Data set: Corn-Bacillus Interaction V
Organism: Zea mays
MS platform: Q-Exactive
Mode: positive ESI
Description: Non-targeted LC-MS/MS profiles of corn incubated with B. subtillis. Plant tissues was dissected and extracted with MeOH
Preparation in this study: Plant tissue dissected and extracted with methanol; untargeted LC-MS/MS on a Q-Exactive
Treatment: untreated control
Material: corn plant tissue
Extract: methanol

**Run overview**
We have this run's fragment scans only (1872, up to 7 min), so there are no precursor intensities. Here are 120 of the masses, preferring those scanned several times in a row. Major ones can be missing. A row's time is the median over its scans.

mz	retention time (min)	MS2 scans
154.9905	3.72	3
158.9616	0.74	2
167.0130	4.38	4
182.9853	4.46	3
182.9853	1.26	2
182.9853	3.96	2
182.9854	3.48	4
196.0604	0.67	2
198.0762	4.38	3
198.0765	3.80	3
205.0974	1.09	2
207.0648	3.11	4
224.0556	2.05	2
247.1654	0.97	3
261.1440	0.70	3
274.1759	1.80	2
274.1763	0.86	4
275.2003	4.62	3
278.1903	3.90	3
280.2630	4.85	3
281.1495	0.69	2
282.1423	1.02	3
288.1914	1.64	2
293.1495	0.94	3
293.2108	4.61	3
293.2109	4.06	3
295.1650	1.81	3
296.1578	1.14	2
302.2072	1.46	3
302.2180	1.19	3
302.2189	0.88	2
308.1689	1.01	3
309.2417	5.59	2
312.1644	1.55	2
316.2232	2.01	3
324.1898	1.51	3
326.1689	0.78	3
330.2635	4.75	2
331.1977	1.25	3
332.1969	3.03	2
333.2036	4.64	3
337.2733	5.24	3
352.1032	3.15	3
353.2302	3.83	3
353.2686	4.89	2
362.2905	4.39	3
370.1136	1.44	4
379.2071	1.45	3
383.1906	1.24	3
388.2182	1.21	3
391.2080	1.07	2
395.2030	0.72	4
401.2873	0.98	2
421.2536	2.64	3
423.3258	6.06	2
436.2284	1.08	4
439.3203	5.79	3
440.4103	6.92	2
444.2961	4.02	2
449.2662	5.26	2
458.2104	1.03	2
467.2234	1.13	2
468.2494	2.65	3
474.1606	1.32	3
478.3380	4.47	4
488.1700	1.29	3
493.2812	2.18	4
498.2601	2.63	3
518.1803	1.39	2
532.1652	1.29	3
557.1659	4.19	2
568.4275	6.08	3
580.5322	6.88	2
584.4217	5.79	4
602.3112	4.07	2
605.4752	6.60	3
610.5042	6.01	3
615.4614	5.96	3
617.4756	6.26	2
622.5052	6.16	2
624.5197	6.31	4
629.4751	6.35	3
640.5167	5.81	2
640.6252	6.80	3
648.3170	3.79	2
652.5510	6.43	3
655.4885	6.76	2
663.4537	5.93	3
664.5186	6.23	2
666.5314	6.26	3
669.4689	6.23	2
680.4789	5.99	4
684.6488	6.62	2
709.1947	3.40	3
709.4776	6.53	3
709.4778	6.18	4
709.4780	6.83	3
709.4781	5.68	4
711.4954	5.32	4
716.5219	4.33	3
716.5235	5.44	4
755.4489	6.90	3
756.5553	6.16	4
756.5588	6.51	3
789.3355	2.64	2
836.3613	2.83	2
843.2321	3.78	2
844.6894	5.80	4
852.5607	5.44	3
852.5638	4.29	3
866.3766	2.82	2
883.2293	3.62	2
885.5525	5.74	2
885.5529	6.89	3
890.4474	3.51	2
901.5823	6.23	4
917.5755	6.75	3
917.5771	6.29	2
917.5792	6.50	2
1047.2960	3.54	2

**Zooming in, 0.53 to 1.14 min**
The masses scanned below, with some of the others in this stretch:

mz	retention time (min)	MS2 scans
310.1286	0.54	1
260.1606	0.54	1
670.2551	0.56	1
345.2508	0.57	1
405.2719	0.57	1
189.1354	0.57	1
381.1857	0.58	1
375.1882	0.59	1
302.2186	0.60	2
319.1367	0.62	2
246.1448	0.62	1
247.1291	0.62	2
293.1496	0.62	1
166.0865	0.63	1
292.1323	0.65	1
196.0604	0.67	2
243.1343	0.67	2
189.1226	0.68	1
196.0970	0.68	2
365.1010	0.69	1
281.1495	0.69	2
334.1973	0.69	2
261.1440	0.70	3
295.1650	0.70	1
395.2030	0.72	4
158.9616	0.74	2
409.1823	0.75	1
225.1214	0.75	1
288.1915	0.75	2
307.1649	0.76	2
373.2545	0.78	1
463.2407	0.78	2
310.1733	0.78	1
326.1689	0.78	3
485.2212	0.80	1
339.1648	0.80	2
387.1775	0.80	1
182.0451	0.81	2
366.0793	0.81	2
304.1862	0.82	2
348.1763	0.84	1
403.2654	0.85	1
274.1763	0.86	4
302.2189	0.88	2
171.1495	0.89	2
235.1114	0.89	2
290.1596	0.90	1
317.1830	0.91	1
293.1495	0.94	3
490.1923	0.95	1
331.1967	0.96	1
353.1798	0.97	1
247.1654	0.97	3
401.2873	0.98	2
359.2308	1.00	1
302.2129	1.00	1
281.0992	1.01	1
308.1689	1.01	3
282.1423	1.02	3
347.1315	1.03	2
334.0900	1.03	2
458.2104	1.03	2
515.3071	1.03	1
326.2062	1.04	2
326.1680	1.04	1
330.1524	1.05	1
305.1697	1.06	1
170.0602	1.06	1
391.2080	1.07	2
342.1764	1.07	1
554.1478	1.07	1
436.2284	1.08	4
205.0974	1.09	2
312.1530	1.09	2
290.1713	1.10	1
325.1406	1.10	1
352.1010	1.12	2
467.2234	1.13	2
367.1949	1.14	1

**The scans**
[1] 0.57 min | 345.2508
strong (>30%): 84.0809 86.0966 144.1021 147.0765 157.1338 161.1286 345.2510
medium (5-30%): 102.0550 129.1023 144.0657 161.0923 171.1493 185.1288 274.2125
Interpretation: Ion C16H33N4O4+, likely [M+H]+ of C16H32N4O4; structure open. Class: Polypeptides.
Peak assignments:
- 345.2510 = precursor
- 274.2125 = C13H28N3O3+ loss of C3H5NO
- 185.1288 = C9H17N2O2+
- 171.1493 = C9H19N2O+
- 161.1286 = C7H17N2O2+
- 161.0923 = C6H13N2O3+
- 157.1338 = C8H17N2O+
- 147.0765 = C5H11N2O3+
- 144.1021 = C7H14NO2+
- 144.0657 = C6H10NO3+
- 129.1023 = C6H13N2O+
- 102.0550 = C4H8NO2+
- 86.0966 = C5H12N+
- 84.0809 = C5H10N+

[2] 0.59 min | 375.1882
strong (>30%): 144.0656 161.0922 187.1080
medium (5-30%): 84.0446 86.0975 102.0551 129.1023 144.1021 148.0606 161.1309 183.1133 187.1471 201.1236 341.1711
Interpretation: Ion C15H27N4O7+, likely [M+H]+ of C15H26N4O7; structure open.
Peak assignments:
- 201.1236 = C9H17N2O3+
- 187.1080 = C8H15N2O3+
- 183.1133 = C9H15N2O2+
- 161.0922 = C6H13N2O3+
- 148.0606 = C5H10NO4+
- 144.1021 = C7H14NO2+
- 144.0656 = C6H10NO3+
- 129.1023 = C6H13N2O+
- 102.0551 = C4H8NO2+
- 84.0446 = C4H6NO+

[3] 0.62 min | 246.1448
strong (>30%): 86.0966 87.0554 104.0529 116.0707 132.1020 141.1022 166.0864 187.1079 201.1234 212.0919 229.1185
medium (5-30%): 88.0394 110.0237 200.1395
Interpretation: Ion C10H20N3O4+, likely [M+H]+ of C10H19N3O4; structure open. Class: Carboxylic acids and derivatives.
Possible structures for C10H19N3O4 [M+H]+ (probability):
- Asparaginyl-Isoleucine, CCC(C)C(NC(=O)C(N)CC(N)=O)C(=O)O, p=0.07
- Asn-Leu, CC(C)CC(NC(=O)C(N)CC(N)=O)C(=O)O, p=0.05
- something else, p=0.88
Peak assignments:
- 229.1185 = C10H17N2O4+ loss of NH3
- 201.1234 = C9H17N2O3+ loss of CH3NO
- 200.1395 = C9H18N3O2+ loss of CH2O2
- 187.1079 = C8H15N2O3+ loss of C2H5NO
- 166.0864 = C9H12NO2+
- 141.1022 = C7H13N2O+
- 132.1020 = C6H14NO2+
- 116.0707 = C5H10NO2+
- 110.0237 = C5H4NO2+
- 88.0394 = C3H6NO2+
- 87.0554 = C3H7N2O+
- 86.0966 = C5H12N+

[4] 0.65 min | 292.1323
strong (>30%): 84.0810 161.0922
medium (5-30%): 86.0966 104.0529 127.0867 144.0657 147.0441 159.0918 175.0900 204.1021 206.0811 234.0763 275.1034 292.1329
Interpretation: Best formula C11H21N3O4S as [M+H]+; not identified further.
Peak assignments:
- 292.1329 = precursor
- 175.0900 = C7H15N2OS+
- 161.0922 = C6H13N2O3+
- 159.0918 = C10H11N2+
- 147.0441 = C9H7O2+
- 144.0657 = C6H10NO3+
- 127.0867 = C6H11N2O+
- 104.0529 = C4H10NS+
- 86.0966 = C5H12N+
- 84.0810 = C5H10N+

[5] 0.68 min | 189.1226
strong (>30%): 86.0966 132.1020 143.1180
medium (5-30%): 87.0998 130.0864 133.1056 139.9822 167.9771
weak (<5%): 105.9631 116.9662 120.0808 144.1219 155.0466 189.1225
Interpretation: The ion is C8H17N2O3+. Class: Carboxylic acids and derivatives.
Peak assignments:
- 189.1225 = precursor
- 143.1180 = C7H15N2O+ loss of CH2O2
- 132.1020 = C6H14NO2+ loss of C2H3NO
- 130.0864 = C6H12NO2+ loss of C2H5NO
- 86.0966 = C5H12N+

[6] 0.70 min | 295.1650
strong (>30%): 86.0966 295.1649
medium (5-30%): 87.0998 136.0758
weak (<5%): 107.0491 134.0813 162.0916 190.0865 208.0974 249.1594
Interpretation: Ion formula probably C15H23N2O4+.
Possible structures for C15H22N2O4 [M+H]+ (probability):
- H-Leu-Tyr-OH, CC(C)CC(N)C(=O)NC(Cc1ccc(O)cc1)C(=O)O, p=0.15
- Ile-Tyr, CCC(C)C(N)C(=O)NC(Cc1ccc(O)cc1)C(=O)O, p=0.05
- something else, p=0.80
Peak assignments:
- 295.1649 = precursor
- 162.0916 = C10H12NO+
- 136.0758 = C8H10NO+
- 134.0813 = C5H12NO3+
- 107.0491 = C7H7O+
- 86.0966 = C5H12N+

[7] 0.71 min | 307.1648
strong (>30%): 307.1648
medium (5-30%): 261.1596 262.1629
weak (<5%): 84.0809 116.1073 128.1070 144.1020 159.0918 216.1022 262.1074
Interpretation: Ion formula probably C16H23N2O4+. A better scan would help confirm this.
Peak assignments:
- 307.1648 = precursor
- 261.1596 = C15H21N2O2+ loss of CH2O2
- 216.1022 = C13H14NO2+ loss of C3H9NO2
- 128.1070 = C7H14NO+
- 84.0809 = C5H10N+

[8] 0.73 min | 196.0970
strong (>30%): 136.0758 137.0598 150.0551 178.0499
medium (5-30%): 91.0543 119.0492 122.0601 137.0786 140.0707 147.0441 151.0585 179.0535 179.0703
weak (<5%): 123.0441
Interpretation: Likely Tyrosine methyl ester, COC(=O)C(N)Cc1ccc(O)cc1 or a close isomer (C10H13NO3, [M+H]+).
Possible structures for C10H13NO3 [M+H]+ (probability):
- Tyrosine methyl ester, COC(=O)C(N)Cc1ccc(O)cc1, p=0.49
- something else, p=0.51
Peak assignments:
- 179.0703 = C10H11O3+ loss of NH3
- 150.0551 = C8H8NO2+ loss of C2H6O
- 147.0441 = C9H7O2+
- 140.0707 = C7H10NO2+ loss of C3H4O
- 137.0598 = C8H9O2+ loss of C2H5NO
- 136.0758 = C8H10NO+ loss of C2H4O2
- 123.0441 = C7H7O2+ loss of C3H7NO
- 122.0601 = C7H8NO+ loss of C3H6O2
- 119.0492 = C8H7O+ loss of C2H7NO2
- 91.0543 = C7H7+

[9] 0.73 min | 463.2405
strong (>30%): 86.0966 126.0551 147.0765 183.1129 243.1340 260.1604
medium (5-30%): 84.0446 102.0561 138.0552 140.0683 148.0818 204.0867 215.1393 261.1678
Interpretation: Ion formula probably C19H35N4O9+.
Peak assignments:
- 260.1604 = C11H22N3O4+
- 243.1340 = C11H19N2O4+
- 215.1393 = C10H19N2O3+
- 204.0867 = C8H14NO5+
- 183.1129 = C9H15N2O2+
- 147.0765 = C5H11N2O3+
- 140.0683 = C5H8N4O+•
- 138.0552 = C7H8NO2+
- 126.0551 = C6H8NO2+
- 86.0966 = C5H12N+
- 84.0446 = C4H6NO+

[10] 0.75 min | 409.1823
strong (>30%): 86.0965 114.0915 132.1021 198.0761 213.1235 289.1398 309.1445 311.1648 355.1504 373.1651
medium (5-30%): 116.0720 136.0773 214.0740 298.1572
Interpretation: Ion formula probably C16H29N2O10+. A better scan would help confirm this.
Possible structures for C16H28N2O10 [M+H]+ (probability):
- N-(1-deoxyfructos-1-yl)-isoleucyl-aspartate, CCC(C)C(NCC1(O)OCC(O)C(O)C1O)C(=O)NC(CC(=O)O)C(=O)O, p=0.25
- something else, p=0.75
Peak assignments:
- 355.1504 = C16H23N2O7+ loss of 3 H2O
- 309.1445 = C15H21N2O5+
- 289.1398 = C12H21N2O6+
- 214.0740 = C12H10N2O2+•
- 213.1235 = C10H17N2O3+
- 198.0761 = C9H12NO4+
- 132.1021 = C6H14NO2+
- 114.0915 = C6H12NO+
- 86.0965 = C5H12N+

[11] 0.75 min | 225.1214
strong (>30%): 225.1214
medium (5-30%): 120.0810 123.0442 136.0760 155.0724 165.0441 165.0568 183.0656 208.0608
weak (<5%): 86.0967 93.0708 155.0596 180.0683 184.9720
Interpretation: The ion is C9H18N2NaO3+. Another ion of the same compound would help confirm this.

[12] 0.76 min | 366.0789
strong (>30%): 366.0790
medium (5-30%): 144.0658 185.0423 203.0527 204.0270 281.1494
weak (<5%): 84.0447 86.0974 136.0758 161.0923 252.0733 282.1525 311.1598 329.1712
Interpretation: Ion C14H17NNaO9+, likely [M+Na]+ of C14H17NO9; structure open. A better scan would help confirm this.
Peak assignments:
- 366.0790 = precursor
- 204.0270 = C8H7NNaO4+
- 203.0527 = C6H12NaO6+
- 185.0423 = C6H10NaO5+
- 144.0658 = C6H10NO3+
- 136.0758 = C8H10NO+
- 86.0974 = C5H12N+
- 84.0447 = C4H6NO+

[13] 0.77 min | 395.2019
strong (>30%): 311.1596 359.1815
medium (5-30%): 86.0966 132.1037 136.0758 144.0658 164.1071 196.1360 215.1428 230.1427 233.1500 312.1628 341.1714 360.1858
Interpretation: Ion C16H31N2O9+, likely [M+H]+ of C16H30N2O9; structure open. A better scan would help confirm this.
Peak assignments:
- 359.1815 = C16H27N2O7+ loss of 2 H2O
- 341.1714 = C16H25N2O6+ loss of 3 H2O
- 311.1596 = C15H23N2O5+
- 233.1500 = C10H21N2O4+
- 230.1427 = C14H18N2O+•
- 215.1428 = C15H19O+
- 164.1071 = C10H14NO+
- 144.0658 = C6H10NO3+
- 136.0758 = C8H10NO+
- 86.0966 = C5H12N+

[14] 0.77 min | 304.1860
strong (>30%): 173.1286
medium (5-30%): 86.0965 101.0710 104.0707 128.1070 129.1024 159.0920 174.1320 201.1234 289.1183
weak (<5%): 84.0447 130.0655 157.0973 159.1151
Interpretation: Ion C13H26N3O5+, likely [M+H]+ of C13H25N3O5; structure open.
Peak assignments:
- 201.1234 = C9H17N2O3+
- 173.1286 = C8H17N2O2+
- 159.0920 = C10H11N2+
- 130.0655 = C9H8N+
- 129.1024 = C6H13N2O+
- 128.1070 = C7H14NO+
- 104.0707 = C4H10NO2+
- 101.0710 = C4H9N2O+
- 86.0965 = C5H12N+

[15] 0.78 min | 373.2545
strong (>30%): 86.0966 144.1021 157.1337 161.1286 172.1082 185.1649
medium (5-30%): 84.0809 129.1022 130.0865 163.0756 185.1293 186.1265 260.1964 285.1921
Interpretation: Candidate ion formulas, none certain: C16H33N6O4+ 0.22. Small ions: 157.1337 C8H17N2O+, 130.0865 C6H12NO2+, 86.0966 C5H12N+, 84.0809 C5H10N+. Commonly read as 86.0966 (leucine or isoleucine immonium), 84.0809 (lysine or pipecolate immonium), though other structures fit.

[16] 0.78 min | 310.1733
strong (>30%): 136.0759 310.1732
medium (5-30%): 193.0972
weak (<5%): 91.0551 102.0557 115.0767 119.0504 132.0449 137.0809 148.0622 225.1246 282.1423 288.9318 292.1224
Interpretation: Ion C13H25N3NaO4+, likely [M+Na]+ of C13H25N3O4; structure open. Another ion of the same compound would help confirm this.
Peak assignments:
- 310.1732 = precursor
- 282.1423 = C11H21N3NaO4+ loss of C2H4
- 225.1246 = C11H17N2O3+
- 193.0972 = C10H13N2O2+
- 136.0759 = C8H10NO+
- 102.0557 = C4H8NO2+
- 91.0551 = C7H7+

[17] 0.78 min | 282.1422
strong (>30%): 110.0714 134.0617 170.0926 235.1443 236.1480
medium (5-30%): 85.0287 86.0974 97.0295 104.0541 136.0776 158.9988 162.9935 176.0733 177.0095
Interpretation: Small ions: 85.0287 C4H5O2+.

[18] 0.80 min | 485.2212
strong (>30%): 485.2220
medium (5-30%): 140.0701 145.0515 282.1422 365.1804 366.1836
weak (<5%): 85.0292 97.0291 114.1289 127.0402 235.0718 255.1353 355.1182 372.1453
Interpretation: Neutral losses: C8H13NO5 to 282.1422. Small ions: 97.0291 C5H5O2+, 85.0292 C4H5O2+.

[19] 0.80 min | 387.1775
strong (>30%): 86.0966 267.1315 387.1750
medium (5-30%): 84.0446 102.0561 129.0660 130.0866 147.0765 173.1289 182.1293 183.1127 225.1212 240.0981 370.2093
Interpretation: Candidate ion formulas, none certain: C18H23N6O4+ 0.11. Small ions: 147.0765 C5H11N2O3+, 130.0866 C6H12NO2+, 86.0966 C5H12N+, 84.0446 C4H6NO+. Commonly read as 86.0966 (leucine or isoleucine immonium), 84.0446 (glutamate or glutamine fragment), though other structures fit.

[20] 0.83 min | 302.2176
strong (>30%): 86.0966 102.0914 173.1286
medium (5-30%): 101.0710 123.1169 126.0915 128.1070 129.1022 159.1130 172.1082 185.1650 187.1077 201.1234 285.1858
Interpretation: Small ions: 101.0710 C4H9N2O+, 86.0966 C5H12N+. Commonly read as 86.0966 (leucine or isoleucine immonium), though other structures fit.

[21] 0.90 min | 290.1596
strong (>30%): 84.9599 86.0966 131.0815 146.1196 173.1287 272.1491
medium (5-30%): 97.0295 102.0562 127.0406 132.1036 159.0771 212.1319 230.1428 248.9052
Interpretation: Ion formula probably C13H24NO6+. Another ion of the same compound would help confirm this. Some main peaks are unassigned, so the spectrum may be mixed.

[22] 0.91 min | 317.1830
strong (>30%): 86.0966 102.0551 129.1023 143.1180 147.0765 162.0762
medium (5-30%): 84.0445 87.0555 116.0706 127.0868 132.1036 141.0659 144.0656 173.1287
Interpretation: Candidate ion formulas, none certain: C13H25N4O5+ 0.42. Small ions: 147.0765 C5H11N2O3+, 144.0656 C6H10NO3+, 141.0659 C6H9N2O2+, 127.0868 C6H11N2O+, 116.0706 C5H10NO2+, 102.0551 C4H8NO2+, 87.0555 C3H7N2O+, 86.0966 C5H12N+, 84.0445 C4H6NO+. Commonly read as 86.0966 (leucine or isoleucine immonium), though other structures fit.

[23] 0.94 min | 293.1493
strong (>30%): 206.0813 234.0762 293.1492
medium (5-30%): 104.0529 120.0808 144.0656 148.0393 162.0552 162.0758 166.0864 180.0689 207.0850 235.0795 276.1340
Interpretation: Ion formula probably C15H21N2O4+.
Peak assignments:
- 293.1492 = precursor
- 234.0762 = C12H12NO4+ loss of C3H9N
- 206.0813 = C11H12NO3+ loss of C4H9NO
- 166.0864 = C9H12NO2+
- 162.0758 = C6H12NO4+
- 162.0552 = C9H8NO2+
- 148.0393 = C8H6NO2+
- 144.0656 = C6H10NO3+
- 120.0808 = C8H10N+

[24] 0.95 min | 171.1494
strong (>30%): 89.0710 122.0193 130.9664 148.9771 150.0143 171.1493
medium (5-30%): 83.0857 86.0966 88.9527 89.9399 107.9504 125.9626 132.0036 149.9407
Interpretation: Ion formula probably C9H19N2O+. A better scan would help confirm this. Some main peaks are unassigned, so the spectrum may be mixed.

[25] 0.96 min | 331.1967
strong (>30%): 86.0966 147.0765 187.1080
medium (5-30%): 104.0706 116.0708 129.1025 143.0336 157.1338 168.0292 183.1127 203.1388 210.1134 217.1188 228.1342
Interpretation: Ion C14H27N4O5+, likely [M+H]+ of C14H26N4O5; structure open. A better scan would help confirm this.
Peak assignments:
- 228.1342 = C10H18N3O3+
- 217.1188 = C9H17N2O4+
- 210.1134 = C11H16NO3+
- 203.1388 = C9H19N2O3+
- 187.1080 = C8H15N2O3+
- 183.1127 = C9H15N2O2+
- 168.0292 = C7H6NO4+
- 157.1338 = C8H17N2O+
- 147.0765 = C5H11N2O3+
- 143.0336 = C6H7O4+
- 129.1025 = C6H13N2O+
- 116.0708 = C5H10NO2+
- 104.0706 = C4H10NO2+
- 86.0966 = C5H12N+

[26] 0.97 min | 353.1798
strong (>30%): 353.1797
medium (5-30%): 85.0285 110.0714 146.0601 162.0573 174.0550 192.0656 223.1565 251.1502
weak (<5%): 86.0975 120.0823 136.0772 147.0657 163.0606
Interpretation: Elutes with scan 25, and the two masses fit one molecule, C14H26N4O5, as [M+H]+ there and [M+Na]+ here. That would make the ion C14H26N4NaO5+.
Peak assignments:
- 353.1797 = precursor
- 251.1502 = C12H19N4O2+
- 192.0656 = C10H10NO3+
- 174.0550 = C10H8NO2+
- 146.0601 = C9H8NO+
- 110.0714 = C5H8N3+
- 85.0285 = C4H5O2+

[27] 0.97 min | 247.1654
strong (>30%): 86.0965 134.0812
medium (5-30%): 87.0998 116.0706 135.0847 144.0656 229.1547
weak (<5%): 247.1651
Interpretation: Ion C11H23N2O4+, likely [M+H]+ of C11H22N2O4; structure open. Class: Carboxylic acids and derivatives.
Possible structures for C11H22N2O4 [M+H]+ (probability):
- CCC(C)C(N)C(=O)NC(C(=O)OC)C(C)O (in silico), p=0.10
- something else, p=0.90
Peak assignments:
- 247.1651 = precursor
- 229.1547 = C11H21N2O3+ loss of H2O
- 144.0656 = C6H10NO3+
- 134.0812 = C5H12NO3+
- 116.0706 = C5H10NO2+
- 86.0965 = C5H12N+

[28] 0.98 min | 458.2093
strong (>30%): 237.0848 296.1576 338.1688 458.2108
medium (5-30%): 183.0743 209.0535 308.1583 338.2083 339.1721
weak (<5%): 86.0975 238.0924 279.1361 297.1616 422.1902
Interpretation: Neutral losses: 2 H2O to 422.1902, C6H10O5 to 296.1576.

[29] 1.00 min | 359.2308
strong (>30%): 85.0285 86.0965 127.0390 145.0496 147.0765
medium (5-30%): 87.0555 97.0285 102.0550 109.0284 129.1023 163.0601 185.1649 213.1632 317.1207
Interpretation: Small ions: 147.0765 C5H11N2O3+, 102.0550 C4H8NO2+, 87.0555 C3H7N2O+, 86.0965 C5H12N+, 85.0285 C4H5O2+. Commonly read as 86.0965 (leucine or isoleucine immonium), though other structures fit.

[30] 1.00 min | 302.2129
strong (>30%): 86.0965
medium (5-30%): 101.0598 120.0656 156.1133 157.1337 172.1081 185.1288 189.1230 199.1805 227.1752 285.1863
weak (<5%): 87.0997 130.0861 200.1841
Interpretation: Candidate ion formulas, none certain: C19H28NO2+ 0.13. Small ions: 86.0965 C5H12N+. Commonly read as 86.0965 (leucine or isoleucine immonium), though other structures fit.

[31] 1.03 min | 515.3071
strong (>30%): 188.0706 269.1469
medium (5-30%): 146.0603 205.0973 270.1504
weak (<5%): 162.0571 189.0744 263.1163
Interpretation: Elutes with scan 27, and together they fit one molecule, C11H22N2O4, as [M+H]+ there and [2M+Na]+ here. The ion is then C22H44N4NaO8+.
Peak assignments:
- 205.0973 = C11H13N2O2+
- 188.0706 = C11H10NO2+
- 146.0603 = C9H8NO+

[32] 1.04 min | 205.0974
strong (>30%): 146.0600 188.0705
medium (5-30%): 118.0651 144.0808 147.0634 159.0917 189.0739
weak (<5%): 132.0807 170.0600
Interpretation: Neutral formula C11H12N2O2 ([M+H]+); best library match Tryptophan, SMILES NC(Cc1c[nH]c2ccccc12)C(=O)O. Ambiguous: O=C(O)CNCc1c[nH]c2ccccc12 fits too.
Peak assignments:
- 188.0705 = C11H10NO2+ loss of NH3
- 170.0600 = C11H8NO+ loss of H2O + NH3
- 159.0917 = C10H11N2+ loss of CH2O2
- 146.0600 = C9H8NO+ loss of C2H5NO
- 144.0808 = C10H10N+ loss of CH3NO2
- 132.0807 = C9H10N+ loss of C2H3NO2
- 118.0651 = C8H8N+ loss of C3H5NO2

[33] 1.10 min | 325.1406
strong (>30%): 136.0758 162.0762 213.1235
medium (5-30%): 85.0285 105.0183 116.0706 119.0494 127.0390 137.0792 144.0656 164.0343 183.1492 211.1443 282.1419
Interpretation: Ion C15H21N2O6+, likely [M+H]+ of C15H20N2O6; structure open. Class: Carboxylic acids and derivatives.
Peak assignments:
- 213.1235 = C10H17N2O3+
- 211.1443 = C11H19N2O2+
- 164.0343 = C8H6NO3+
- 162.0762 = C6H12NO4+
- 144.0656 = C6H10NO3+
- 136.0758 = C8H10NO+
- 127.0390 = C6H7O3+
- 119.0494 = C8H7O+
- 116.0706 = C5H10NO2+
- 105.0183 = C3H5O4+
- 85.0285 = C4H5O2+

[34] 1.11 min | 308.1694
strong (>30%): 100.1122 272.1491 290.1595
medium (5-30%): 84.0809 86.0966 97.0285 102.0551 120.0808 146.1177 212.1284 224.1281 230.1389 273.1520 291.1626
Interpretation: Ion formula probably C13H26NO7+.
Peak assignments:
- 290.1595 = C13H24NO6+ loss of H2O
- 272.1491 = C13H22NO5+ loss of 2 H2O
- 230.1389 = C11H20NO4+ loss of C2H6O3
- 224.1281 = C12H18NO3+
- 212.1284 = C11H18NO3+
- 146.1177 = C7H16NO2+
- 120.0808 = C8H10N+
- 102.0551 = C4H8NO2+
- 100.1122 = C6H14N+
- 97.0285 = C5H5O2+
- 86.0966 = C5H12N+
- 84.0809 = C5H10N+

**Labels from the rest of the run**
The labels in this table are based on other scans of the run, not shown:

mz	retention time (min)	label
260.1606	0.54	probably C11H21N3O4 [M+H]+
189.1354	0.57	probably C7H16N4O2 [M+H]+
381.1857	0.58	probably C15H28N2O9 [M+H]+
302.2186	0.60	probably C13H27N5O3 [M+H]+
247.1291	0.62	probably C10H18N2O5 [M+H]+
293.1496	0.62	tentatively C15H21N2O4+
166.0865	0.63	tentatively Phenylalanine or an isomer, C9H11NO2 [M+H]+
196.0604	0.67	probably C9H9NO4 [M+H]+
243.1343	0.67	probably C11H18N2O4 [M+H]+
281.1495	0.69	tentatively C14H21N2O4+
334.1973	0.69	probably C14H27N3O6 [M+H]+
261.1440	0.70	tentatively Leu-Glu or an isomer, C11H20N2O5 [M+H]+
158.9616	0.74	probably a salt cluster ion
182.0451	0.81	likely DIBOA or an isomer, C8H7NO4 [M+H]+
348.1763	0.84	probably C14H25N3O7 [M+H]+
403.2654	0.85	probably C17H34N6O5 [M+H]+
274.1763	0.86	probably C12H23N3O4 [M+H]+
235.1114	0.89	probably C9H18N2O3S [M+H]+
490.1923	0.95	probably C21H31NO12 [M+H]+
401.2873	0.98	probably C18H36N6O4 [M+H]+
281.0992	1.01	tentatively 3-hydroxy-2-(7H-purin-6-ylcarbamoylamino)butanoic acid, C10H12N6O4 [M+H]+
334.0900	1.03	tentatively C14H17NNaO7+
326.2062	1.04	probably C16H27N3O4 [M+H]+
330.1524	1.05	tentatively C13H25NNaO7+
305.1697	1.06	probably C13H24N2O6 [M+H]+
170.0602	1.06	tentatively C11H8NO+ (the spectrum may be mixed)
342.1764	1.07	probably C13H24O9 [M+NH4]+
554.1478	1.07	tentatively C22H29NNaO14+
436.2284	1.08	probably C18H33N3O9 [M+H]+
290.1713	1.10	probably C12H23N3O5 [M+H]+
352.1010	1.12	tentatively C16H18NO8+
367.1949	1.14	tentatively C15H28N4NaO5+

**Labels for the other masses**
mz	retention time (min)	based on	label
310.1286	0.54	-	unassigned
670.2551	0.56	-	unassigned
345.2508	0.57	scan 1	probably C16H32N4O4 [M+H]+
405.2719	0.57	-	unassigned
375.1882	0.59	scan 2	probably C15H26N4O7 [M+H]+
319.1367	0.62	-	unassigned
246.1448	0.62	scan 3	probably C10H19N3O4 [M+H]+
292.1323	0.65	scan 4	probably C11H21N3O4S [M+H]+
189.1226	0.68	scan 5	C8H17N2O3+
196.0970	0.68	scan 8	likely Tyrosine methyl ester or an isomer, C10H13NO3 [M+H]+
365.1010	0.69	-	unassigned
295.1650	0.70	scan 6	tentatively C15H23N2O4+
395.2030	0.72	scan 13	probably C16H30N2O9 [M+H]+
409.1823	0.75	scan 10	tentatively C16H29N2O10+
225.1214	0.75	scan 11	probably C9H18N2NaO3+
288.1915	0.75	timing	probably [M+H]+ of the molecule that gives 310.1733 (C13H25N3O4)
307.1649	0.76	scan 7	tentatively C16H23N2O4+
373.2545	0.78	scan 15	unassigned
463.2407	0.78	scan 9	tentatively C19H35N4O9+
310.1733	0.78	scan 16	probably C13H25N3O4 [M+Na]+
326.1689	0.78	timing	probably [M+Na]+ of the molecule that gives 304.1862 (C13H25N3O5)
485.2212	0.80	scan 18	unassigned
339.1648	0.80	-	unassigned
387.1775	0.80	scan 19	unassigned
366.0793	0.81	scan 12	probably C14H17NO9 [M+Na]+
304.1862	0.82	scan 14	probably C13H25N3O5 [M+H]+
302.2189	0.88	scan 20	unassigned
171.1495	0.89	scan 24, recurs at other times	tentatively C9H19N2O+ (the spectrum may be mixed) (perhaps background, or a peak's tail)
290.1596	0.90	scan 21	tentatively C13H24NO6+ (the spectrum may be mixed)
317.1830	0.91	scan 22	unassigned
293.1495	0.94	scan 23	tentatively C15H21N2O4+
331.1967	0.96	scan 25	probably C14H26N4O5 [M+H]+
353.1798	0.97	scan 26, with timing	probably [M+Na]+ of the molecule that gives 331.1967 (C14H26N4O5)
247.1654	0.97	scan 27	probably C11H22N2O4 [M+H]+
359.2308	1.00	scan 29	unassigned
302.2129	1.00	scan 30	unassigned
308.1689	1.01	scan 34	tentatively C13H26NO7+
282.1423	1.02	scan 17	unassigned
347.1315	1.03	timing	probably [M+Na]+ of the molecule that gives 342.1764 (C13H24O9)
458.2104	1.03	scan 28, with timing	probably [M+Na]+ of the molecule that gives 436.2284 (C18H33N3O9)
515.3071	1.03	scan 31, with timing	probably [2M+Na]+ of the molecule that gives 247.1654 (C11H22N2O4)
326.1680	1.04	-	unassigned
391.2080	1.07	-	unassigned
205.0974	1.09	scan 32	putatively Tryptophan or an isomer, C11H12N2O2 [M+H]+
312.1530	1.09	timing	probably [M+Na]+ of the molecule that gives 290.1713 (C12H23N3O5)
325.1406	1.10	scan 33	probably C15H20N2O6 [M+H]+
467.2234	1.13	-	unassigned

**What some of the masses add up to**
- At 0.78 min, 2 masses probably come from one molecule, C13H25N3O4: 310.1733 [M+Na]+ and 288.1915 [M+H]+.
- At 0.82 min, 2 masses probably come from one molecule, C13H25N3O5: 304.1862 [M+H]+ and 326.1689 [M+Na]+.
- At 0.96 min, 2 masses probably come from one molecule, C14H26N4O5: 331.1967 [M+H]+ and 353.1798 [M+Na]+.
- At 0.97 min, 2 masses probably come from one molecule, C11H22N2O4: 247.1654 [M+H]+ and 515.3071 [2M+Na]+.
- At 1.07 min, 2 masses probably come from one molecule, C13H24O9: 342.1764 [M+NH4]+ and 347.1315 [M+Na]+.
- At 1.08 min, 2 masses probably come from one molecule, C18H33N3O9: 436.2284 [M+H]+ and 458.2104 [M+Na]+.
- At 1.10 min, 2 masses probably come from one molecule, C12H23N3O5: 290.1713 [M+H]+ and 312.1530 [M+Na]+.